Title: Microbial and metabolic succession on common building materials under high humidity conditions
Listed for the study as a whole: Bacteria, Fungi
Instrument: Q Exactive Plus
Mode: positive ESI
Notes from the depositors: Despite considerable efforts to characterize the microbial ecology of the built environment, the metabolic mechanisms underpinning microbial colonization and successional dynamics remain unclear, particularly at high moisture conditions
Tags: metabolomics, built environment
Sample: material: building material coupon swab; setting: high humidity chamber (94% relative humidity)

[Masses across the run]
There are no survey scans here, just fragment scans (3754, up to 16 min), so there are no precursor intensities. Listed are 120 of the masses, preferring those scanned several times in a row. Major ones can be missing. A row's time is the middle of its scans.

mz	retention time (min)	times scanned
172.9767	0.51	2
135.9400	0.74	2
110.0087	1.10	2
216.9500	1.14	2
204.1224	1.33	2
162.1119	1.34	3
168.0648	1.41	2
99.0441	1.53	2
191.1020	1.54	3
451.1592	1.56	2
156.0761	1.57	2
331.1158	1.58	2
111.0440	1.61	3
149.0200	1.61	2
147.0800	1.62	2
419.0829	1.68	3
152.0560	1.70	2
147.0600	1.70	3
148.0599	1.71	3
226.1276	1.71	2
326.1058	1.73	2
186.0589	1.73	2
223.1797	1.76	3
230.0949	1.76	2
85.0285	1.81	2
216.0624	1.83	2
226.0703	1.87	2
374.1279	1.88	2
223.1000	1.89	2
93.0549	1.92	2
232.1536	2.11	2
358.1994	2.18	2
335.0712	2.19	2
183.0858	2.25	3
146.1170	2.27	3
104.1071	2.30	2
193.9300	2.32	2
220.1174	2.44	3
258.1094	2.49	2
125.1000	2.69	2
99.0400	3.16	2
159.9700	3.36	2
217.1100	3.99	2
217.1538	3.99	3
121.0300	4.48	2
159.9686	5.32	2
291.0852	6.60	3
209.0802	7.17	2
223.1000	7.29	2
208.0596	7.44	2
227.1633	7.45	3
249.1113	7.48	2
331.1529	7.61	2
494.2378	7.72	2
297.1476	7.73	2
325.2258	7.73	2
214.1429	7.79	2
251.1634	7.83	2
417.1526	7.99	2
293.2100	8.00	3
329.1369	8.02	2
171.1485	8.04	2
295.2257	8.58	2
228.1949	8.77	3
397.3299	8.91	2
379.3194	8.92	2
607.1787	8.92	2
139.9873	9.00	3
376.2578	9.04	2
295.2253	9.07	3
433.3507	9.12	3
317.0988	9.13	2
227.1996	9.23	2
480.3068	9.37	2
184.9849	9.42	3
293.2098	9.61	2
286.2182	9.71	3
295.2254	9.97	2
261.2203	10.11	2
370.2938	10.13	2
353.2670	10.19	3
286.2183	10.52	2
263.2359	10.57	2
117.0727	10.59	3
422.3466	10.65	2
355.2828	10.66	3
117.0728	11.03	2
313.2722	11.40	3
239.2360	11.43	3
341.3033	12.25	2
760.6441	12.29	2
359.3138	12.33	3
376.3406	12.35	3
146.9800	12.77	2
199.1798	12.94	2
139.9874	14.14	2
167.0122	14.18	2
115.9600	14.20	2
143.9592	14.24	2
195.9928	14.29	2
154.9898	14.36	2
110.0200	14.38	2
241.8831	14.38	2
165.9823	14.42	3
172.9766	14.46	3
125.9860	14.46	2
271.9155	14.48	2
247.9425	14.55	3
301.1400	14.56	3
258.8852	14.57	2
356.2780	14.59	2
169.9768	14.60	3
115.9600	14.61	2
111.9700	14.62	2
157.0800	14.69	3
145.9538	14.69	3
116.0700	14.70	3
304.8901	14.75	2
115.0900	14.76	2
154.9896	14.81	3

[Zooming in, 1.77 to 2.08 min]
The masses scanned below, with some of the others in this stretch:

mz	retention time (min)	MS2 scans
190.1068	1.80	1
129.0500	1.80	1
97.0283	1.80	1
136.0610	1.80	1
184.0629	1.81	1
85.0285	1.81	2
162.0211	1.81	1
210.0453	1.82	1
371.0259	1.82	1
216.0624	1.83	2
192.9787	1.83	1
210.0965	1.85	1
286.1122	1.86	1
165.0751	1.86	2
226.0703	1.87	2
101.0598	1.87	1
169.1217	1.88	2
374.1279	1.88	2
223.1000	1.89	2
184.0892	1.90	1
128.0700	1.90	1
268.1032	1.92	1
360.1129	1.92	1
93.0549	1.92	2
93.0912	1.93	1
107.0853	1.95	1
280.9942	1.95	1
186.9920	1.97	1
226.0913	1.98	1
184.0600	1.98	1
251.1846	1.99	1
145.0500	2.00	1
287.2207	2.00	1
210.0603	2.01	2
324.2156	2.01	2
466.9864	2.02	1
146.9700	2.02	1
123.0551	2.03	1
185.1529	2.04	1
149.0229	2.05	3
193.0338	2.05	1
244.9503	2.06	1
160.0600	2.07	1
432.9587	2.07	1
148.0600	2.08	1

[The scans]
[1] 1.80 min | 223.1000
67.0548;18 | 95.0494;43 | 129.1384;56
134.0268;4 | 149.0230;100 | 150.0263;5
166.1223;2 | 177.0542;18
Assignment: Small ions: 67.0548 C5H7+. No formula scored well. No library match.

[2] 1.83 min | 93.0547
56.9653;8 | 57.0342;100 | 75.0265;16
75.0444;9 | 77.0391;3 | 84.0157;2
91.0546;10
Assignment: [M+H]+ of C3H8O3; best candidate, uncertain: Glycerol, OCC(O)CO. (p = 0.60). Class: Organooxygen compounds. This scan alone may not settle the call.
Structure candidates for C3H8O3 [M+H]+, most likely first: Glycerol, OCC(O)CO, p=60%; propane-1,1,2-triol, CC(O)C(O)O, p=7%; propane-1,2,2-triol, CC(O)(O)CO, p=3%; other, p=30%
Peak formulas, by exact mass: 75.0444 = C3H7O2+; 57.0342 = C3H5O+

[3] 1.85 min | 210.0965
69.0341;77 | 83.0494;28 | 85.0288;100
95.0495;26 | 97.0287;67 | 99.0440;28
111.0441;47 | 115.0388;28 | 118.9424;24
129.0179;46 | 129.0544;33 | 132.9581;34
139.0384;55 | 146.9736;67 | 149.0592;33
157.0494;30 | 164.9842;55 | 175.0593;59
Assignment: C7H16NO6+; most likely C7H12O6 as [M+NH4]+. No structure assigned. (p = 0.97).
Peak formulas, by exact mass: 175.0593 = C7H11O5+; 157.0494 = C7H9O4+; 139.0384 = C7H7O3+; 129.0544 = C6H9O3+; 129.0179 = C5H5O4+; 115.0388 = C5H7O3+; 111.0441 = C6H7O2+; 99.0440 = C5H7O2+; 97.0287 = C5H5O2+; 95.0495 = C6H7O+; 85.0288 = C4H5O2+; 83.0494 = C5H7O+; 69.0341 = C4H5O+

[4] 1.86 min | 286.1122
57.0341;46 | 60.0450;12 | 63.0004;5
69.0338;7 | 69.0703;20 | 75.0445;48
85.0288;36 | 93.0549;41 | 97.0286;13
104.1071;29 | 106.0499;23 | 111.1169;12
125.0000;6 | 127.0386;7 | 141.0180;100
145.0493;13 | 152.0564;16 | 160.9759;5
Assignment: Ion formula C9H20NO9+; adduct and structure open. (p = 1.00).
Peak formulas, by exact mass: 145.0493 = C6H9O4+; 141.0180 = C6H5O4+; 127.0386 = C6H7O3+; 111.1169 = C8H15+; 97.0286 = C5H5O2+; 93.0549 = C3H9O3+; 85.0288 = C4H5O2+; 75.0445 = C3H7O2+; 69.0703 = C5H9+; 69.0338 = C4H5O+; 57.0341 = C3H5O+

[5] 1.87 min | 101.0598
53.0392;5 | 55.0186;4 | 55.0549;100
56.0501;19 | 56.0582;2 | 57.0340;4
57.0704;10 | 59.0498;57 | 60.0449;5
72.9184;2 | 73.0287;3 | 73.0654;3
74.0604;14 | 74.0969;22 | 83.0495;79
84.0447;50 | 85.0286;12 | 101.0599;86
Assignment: [M+H]+ of C5H8O2; best candidate, uncertain: 5-valerolactone, O=C1CCCCO1. (p = 0.54).
Structure candidates for C5H8O2 [M+H]+, most likely first: 5-valerolactone, O=C1CCCCO1, p=54%; Gamma-Valerolactone, CC1CCC(=O)O1, p=6%; 4-pentenoic acid, C=CCCC(=O)O, p=4%; other, p=36%
Peak formulas, by exact mass: 101.0599 = precursor; 85.0286 = C4H5O2+; 83.0495 = C5H7O+; 59.0498 = C3H7O+; 57.0704 = C4H9+; 55.0549 = C4H7+; 53.0392 = C4H5+

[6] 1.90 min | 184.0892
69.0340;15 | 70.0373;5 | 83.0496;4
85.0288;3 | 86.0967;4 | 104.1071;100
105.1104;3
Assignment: Ion formula C6H15O6+; adduct and structure open. What was isolated is the M+1 isotope of that ion.

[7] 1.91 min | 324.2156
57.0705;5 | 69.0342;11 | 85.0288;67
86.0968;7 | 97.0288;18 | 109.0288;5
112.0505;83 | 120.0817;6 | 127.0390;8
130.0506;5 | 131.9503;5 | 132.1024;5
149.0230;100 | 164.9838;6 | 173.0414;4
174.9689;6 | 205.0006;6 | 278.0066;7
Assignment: Ion formula C18H30NO4+; adduct and structure open. (p = 1.00). Class: Benzene and substituted derivatives.
Peak formulas, by exact mass: 149.0230 = C8H5O3+; 127.0390 = C6H7O3+; 109.0288 = C6H5O2+; 97.0288 = C5H5O2+; 85.0288 = C4H5O2+; 69.0342 = C4H5O+; 57.0705 = C4H9+

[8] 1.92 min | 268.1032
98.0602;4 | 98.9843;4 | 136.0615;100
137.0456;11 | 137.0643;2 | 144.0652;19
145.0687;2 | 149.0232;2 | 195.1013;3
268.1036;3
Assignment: Likely Adenosine, Nc1ncnc2c1ncn2C1OC(CO)C(O)C1O (C10H13N5O4, [M+H]+). (p = 0.80).
Structure candidates for C10H13N5O4 [M+H]+, most likely first: Adenosine, Nc1ncnc2c1ncn2C1OC(CO)C(O)C1O, p=80%; other, p=20%
Peak formulas, by exact mass: 268.1036 = precursor; 144.0652 = C6H10NO3+; 137.0456 = C5H5N4O+; 136.0615 = C5H6N5+ protonated adenine; 98.0602 = C5H8NO+

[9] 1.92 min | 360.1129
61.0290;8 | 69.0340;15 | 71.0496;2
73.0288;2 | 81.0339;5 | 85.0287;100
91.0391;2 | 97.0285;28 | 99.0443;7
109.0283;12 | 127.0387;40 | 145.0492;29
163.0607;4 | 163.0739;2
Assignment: C11H22NO12+; most likely C11H18O12 as [M+NH4]+. No structure assigned. (p = 0.83).
Peak formulas, by exact mass: 145.0492 = C6H9O4+; 127.0387 = C6H7O3+; 109.0283 = C6H5O2+; 99.0443 = C5H7O2+; 97.0285 = C5H5O2+; 85.0287 = C4H5O2+; 81.0339 = C5H5O+; 69.0340 = C4H5O+; 61.0290 = C2H5O2+

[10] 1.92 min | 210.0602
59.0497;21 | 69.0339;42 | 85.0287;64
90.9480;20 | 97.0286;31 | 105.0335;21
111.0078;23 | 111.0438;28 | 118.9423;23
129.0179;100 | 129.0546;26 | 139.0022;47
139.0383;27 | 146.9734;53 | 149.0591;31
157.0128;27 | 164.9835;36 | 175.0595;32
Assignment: C6H12NO7+; most likely C6H8O7 as [M+NH4]+. No structure assigned. (p = 0.97).
Structure candidates for C6H8O7 [M+NH4]+, most likely first: Citric acid, O=C(O)CC(O)(CC(=O)O)C(=O)O, p=48%; 2-(dioxiran-3-ylmethyl)-2-hydroxybutanedioic acid, O=C(O)CC(O)(CC1OO1)C(=O)O, p=5%; 4,5-dehydro-glucuronic acid, O=C(O)C1=C(O)C(O)C(O)C(O)O1, p=3%; Glucaro-1,4-lactone, O=C1OC(C(O)C(=O)O)C(O)C1O, p=3%; other, p=41%
Peak formulas, by exact mass: 157.0128 = C6H5O5+; 129.0179 = C5H5O4+; 111.0078 = C5H3O3+; 97.0286 = C5H5O2+; 85.0287 = C4H5O2+; 69.0339 = C4H5O+; 59.0497 = C3H7O+

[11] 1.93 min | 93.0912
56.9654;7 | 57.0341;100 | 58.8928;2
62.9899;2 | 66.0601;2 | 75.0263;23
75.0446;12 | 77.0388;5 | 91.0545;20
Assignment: No formula scored well. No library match.

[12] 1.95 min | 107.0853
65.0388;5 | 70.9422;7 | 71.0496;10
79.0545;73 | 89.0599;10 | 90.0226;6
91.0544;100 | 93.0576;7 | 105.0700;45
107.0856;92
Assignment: Ion formula C8H11+; adduct and structure open. (p = 1.00).
Structure candidates for C8H12O [M+H-H2O]+, most likely first: 2,5-dimethylcyclohexa-2,4-dien-1-ol, CC1=CC=C(C)C(O)C1, p=7%; 1,5-dimethylcyclohexa-2,4-dien-1-ol, CC1=CC=CC(C)(O)C1, p=6%; 1,4-dimethylcyclohexa-2,4-dien-1-ol, CC1=CCC(C)(O)C=C1, p=5%; other, p=82%
Peak formulas, by exact mass: 107.0856 = precursor; 91.0544 = C7H7+; 79.0545 = C6H7+; 65.0388 = C5H5+

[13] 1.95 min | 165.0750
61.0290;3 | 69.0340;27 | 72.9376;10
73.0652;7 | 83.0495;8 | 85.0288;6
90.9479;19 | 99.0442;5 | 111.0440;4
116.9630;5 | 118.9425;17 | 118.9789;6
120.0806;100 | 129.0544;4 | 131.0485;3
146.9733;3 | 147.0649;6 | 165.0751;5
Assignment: Small ions: 73.0652 C4H9O+. No formula scored well. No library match.

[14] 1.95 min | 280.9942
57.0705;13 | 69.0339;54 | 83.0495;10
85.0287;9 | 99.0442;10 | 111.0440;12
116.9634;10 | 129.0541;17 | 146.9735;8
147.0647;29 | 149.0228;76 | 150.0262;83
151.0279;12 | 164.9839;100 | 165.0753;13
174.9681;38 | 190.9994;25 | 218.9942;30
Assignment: Reads as inorganic or metal-containing ion. This scan alone may not settle the call. (p = 0.78)

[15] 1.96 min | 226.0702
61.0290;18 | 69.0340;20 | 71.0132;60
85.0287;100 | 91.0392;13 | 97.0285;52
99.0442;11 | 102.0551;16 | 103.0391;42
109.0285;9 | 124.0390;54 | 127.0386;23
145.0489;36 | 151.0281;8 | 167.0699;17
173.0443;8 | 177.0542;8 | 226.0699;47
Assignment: Ion formula C10H12NO5+; adduct and structure open. (p = 0.98).
Peak formulas, by exact mass: 226.0699 = precursor; 173.0443 = C7H9O5+; 167.0699 = C9H11O3+; 145.0489 = C6H9O4+; 127.0386 = C6H7O3+; 124.0390 = C6H6NO2+; 109.0285 = C6H5O2+; 103.0391 = C4H7O3+; 102.0551 = C4H8NO2+; 99.0442 = C5H7O2+; 97.0285 = C5H5O2+; 91.0392 = C3H7O3+; 85.0287 = C4H5O2+; 71.0132 = C3H3O2+; 69.0340 = C4H5O+; 61.0290 = C2H5O2+

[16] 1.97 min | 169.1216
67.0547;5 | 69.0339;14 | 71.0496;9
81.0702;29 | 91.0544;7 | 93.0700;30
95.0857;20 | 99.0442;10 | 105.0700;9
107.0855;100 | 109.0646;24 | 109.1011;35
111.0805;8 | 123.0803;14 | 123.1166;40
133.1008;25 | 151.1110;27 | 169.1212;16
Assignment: C10H17O2+; most likely C10H16O2 as [M+H]+. No structure assigned. (p = 0.96).
Peak formulas, by exact mass: 169.1212 = precursor; 151.1110 = C10H15O+; 133.1008 = C10H13+; 123.1166 = C9H15+; 123.0803 = C8H11O+; 111.0805 = C7H11O+; 109.1011 = C8H13+; 109.0646 = C7H9O+; 107.0855 = C8H11+; 105.0700 = C8H9+; 99.0442 = C5H7O2+; 95.0857 = C7H11+; 93.0700 = C7H9+; 91.0544 = C7H7+; 81.0702 = C6H9+; 71.0496 = C4H7O+; 69.0339 = C4H5O+; 67.0547 = C5H7+

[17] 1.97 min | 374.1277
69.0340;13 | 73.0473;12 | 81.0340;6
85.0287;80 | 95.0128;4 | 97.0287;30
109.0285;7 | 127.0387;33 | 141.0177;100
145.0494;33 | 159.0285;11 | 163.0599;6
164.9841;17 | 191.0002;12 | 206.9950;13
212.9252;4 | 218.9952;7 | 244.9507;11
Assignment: C12H24NO12+; most likely C12H20O12 as [M+NH4]+. No structure assigned. (p = 0.96).
Structure candidates for C12H20O12 [M+NH4]+, most likely first: Glca-gal, O=C(O)C1OC(OC2C(O)C(O)OC(CO)C2O)C(O)C(O)C1O, p=7%; 4-O-Glucopyranuronosyl-galactose, O=C(O)C1OC(OC2C(CO)OC(O)C(O)C2O)C(O)C(O)C1O, p=4%; other, p=89%
Peak formulas, by exact mass: 163.0599 = C6H11O5+; 159.0285 = C6H7O5+; 145.0494 = C6H9O4+; 141.0177 = C6H5O4+; 127.0387 = C6H7O3+; 109.0285 = C6H5O2+; 97.0287 = C5H5O2+; 95.0128 = C5H3O2+; 85.0287 = C4H5O2+; 81.0340 = C5H5O+; 69.0340 = C4H5O+

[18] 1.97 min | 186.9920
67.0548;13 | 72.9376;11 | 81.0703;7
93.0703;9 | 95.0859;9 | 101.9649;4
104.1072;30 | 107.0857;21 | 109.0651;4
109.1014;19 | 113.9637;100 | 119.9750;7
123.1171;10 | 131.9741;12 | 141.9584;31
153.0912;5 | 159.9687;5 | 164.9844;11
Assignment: Reads as inorganic or metal-containing ion. (p = 0.80)

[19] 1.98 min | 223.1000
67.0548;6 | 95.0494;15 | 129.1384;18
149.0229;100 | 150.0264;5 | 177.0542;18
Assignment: Small ions: 67.0548 C5H7+. No formula scored well. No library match.

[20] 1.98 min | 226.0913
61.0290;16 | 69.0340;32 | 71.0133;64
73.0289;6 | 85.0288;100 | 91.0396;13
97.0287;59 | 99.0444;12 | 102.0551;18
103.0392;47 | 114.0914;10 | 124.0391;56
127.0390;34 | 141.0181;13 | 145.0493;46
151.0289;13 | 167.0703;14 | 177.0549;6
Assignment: Ion formula C7H16NO7+; adduct and structure open. (p = 1.00).
Peak formulas, by exact mass: 145.0493 = C6H9O4+; 141.0181 = C6H5O4+; 127.0390 = C6H7O3+; 103.0392 = C4H7O3+; 99.0444 = C5H7O2+; 97.0287 = C5H5O2+; 91.0396 = C3H7O3+; 85.0288 = C4H5O2+; 73.0289 = C3H5O2+; 71.0133 = C3H3O2+; 69.0340 = C4H5O+; 61.0290 = C2H5O2+

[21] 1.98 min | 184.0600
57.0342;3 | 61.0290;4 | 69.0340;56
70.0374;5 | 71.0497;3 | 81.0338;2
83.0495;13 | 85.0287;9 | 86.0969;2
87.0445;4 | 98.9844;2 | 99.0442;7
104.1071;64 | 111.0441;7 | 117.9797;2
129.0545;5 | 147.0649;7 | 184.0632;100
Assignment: Small ions: 129.0545 C6H9O3+, 111.0441 C6H7O2+, 99.0442 C5H7O2+, 87.0445 C4H7O2+, 85.0287 C4H5O2+, 83.0495 C5H7O+, 69.0340 C4H5O+, 61.0290 C2H5O2+, 57.0342 C3H5O+. No formula scored well. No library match.

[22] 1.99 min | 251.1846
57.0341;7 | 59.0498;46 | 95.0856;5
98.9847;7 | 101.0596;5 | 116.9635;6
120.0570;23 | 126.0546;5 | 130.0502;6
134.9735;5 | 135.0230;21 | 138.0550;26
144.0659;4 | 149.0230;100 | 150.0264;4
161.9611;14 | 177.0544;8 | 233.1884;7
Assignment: Small ions: 59.0498 C3H7O+. No formula scored well. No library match.

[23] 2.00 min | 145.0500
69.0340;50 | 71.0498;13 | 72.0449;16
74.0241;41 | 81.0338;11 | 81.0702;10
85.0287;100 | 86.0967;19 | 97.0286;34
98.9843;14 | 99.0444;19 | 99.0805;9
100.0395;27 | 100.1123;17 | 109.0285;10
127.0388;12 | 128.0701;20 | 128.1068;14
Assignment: Neutral losses: H2O to 127.0388, CH2O2 to 99.0444, C2H4O2 to 85.0287, C2H2O3 to 71.0498. Small ions: 127.0388 C6H7O3+, 100.0395 C4H6NO2+, 99.0444 C5H7O2+, 97.0286 C5H5O2+, 85.0287 C4H5O2+, 81.0338 C5H5O+, 74.0241 C2H4NO2+, 72.0449 C3H6NO+, 71.0498 C4H7O+, 69.0340 C4H5O+. No formula scored well. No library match.

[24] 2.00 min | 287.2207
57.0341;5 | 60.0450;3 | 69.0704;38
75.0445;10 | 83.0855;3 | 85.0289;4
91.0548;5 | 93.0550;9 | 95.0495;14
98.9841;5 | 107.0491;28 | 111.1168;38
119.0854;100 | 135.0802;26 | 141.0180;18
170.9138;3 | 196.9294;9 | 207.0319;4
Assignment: Likely 2,2,4-Trimethyl-1,3-pentadienol diisobutyrate, CC(C)C(=O)OCC(C)(C)C(OC(=O)C(C)C)C(C)C (C16H30O4, [M+H]+). (p = 0.79).
Structure candidates for C16H30O4 [M+H]+, most likely first: 2,2,4-Trimethyl-1,3-pentadienol diisobutyrate, CC(C)C(=O)OCC(C)(C)C(OC(=O)C(C)C)C(C)C, p=79%; other, p=21%
Peak formulas, by exact mass: 135.0802 = C9H11O+; 119.0854 = C9H11+; 111.1168 = C8H15+; 107.0491 = C7H7O+; 95.0495 = C6H7O+; 93.0550 = C3H9O3+; 91.0548 = C7H7+; 85.0289 = C4H5O2+; 75.0445 = C3H7O2+; 69.0704 = C5H9+; 57.0341 = C3H5O+

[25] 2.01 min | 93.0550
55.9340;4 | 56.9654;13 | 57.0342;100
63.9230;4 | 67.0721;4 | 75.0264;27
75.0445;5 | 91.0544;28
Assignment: Neutral losses: 2 H2O to 57.0342. Small ions: 75.0445 C3H7O2+. No formula scored well. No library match.

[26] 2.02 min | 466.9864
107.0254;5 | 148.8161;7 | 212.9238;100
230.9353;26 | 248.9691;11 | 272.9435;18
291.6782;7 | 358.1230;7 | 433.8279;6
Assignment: Reads as inorganic or metal-containing ion. (p = 0.65)

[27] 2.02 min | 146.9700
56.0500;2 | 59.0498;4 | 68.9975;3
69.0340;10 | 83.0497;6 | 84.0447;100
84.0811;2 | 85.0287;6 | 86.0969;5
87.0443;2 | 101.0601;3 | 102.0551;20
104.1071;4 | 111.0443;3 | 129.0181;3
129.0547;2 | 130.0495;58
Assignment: No formula scored well. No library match.

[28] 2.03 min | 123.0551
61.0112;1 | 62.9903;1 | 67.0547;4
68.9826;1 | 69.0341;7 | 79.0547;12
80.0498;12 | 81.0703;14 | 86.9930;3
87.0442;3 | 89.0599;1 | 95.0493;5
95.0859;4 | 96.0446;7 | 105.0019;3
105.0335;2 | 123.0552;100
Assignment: C6H7N2O+; most likely C6H6N2O as [M+H]+. No structure assigned.

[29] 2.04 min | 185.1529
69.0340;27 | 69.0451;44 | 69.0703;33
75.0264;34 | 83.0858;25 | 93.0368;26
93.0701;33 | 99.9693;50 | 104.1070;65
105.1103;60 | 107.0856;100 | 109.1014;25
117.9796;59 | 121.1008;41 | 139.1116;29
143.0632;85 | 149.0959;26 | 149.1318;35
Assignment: C11H21O2+; most likely C11H20O2 as [M+H]+. No structure assigned.

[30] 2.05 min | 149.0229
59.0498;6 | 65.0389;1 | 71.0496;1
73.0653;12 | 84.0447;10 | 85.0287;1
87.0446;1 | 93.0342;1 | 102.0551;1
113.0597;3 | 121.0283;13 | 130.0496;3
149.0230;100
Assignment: Ion formula probably C8H5O3+.

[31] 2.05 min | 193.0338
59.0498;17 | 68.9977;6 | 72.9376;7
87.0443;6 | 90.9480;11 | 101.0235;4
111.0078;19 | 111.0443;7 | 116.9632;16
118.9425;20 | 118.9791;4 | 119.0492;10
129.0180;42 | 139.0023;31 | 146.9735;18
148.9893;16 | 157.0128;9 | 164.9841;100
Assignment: [M+H]+ of C6H8O7; best candidate, uncertain: Citric acid, O=C(O)CC(O)(CC(=O)O)C(=O)O. Much of the strong signal is not assigned to this ion.

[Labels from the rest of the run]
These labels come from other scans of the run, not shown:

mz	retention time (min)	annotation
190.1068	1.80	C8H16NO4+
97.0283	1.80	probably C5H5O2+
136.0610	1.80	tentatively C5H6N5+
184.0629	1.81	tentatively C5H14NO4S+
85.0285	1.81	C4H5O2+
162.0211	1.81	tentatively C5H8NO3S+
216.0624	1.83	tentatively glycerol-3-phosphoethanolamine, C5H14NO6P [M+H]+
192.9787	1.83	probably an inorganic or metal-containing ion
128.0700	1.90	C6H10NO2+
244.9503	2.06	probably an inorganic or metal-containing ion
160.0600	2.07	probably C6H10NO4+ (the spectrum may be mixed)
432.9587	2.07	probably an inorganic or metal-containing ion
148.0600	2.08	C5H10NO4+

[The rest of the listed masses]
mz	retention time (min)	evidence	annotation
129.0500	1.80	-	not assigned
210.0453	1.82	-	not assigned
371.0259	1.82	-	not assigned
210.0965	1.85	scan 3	probably C7H12O6 [M+NH4]+
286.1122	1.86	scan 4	C9H20NO9+
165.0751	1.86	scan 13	not assigned
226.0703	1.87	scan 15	C10H12NO5+
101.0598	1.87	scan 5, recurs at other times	tentatively 5-valerolactone, C5H8O2 [M+H]+ (perhaps background, or a peak's tail)
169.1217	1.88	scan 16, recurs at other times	probably C10H16O2 [M+H]+ (perhaps background, or a peak's tail)
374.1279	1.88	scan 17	probably C12H20O12 [M+NH4]+
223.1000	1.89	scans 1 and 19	not assigned
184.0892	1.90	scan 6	perhaps an isotope peak of C6H15O6+
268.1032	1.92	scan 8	likely Adenosine, C10H13N5O4 [M+H]+
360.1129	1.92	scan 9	probably C11H18O12 [M+NH4]+
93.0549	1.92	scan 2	tentatively Glycerol, C3H8O3 [M+H]+
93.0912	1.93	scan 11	not assigned
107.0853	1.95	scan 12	C8H11+
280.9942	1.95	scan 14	probably an inorganic or metal-containing ion
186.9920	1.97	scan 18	probably an inorganic or metal-containing ion
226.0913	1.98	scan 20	C7H16NO7+
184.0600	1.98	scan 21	not assigned
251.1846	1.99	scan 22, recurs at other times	not assigned (perhaps background, or a peak's tail)
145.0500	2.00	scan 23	not assigned
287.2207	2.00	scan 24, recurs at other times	likely 2,2,4-Trimethyl-1,3-pentadienol diisobutyrate, C16H30O4 [M+H]+, usually a lab contaminant (perhaps background, or a peak's tail)
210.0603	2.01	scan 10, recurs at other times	probably C6H8O7 [M+NH4]+ (perhaps background, or a peak's tail)
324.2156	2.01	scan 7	C18H30NO4+
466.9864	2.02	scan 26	probably an inorganic or metal-containing ion
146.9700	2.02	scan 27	not assigned
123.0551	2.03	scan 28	probably C6H6N2O [M+H]+
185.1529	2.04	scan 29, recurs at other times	probably C11H20O2 [M+H]+ (perhaps background, or a peak's tail)
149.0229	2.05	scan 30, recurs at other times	tentatively C8H5O3+ (perhaps background, or a peak's tail)
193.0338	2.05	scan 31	tentatively Citric acid, C6H8O7 [M+H]+ (the spectrum may be mixed)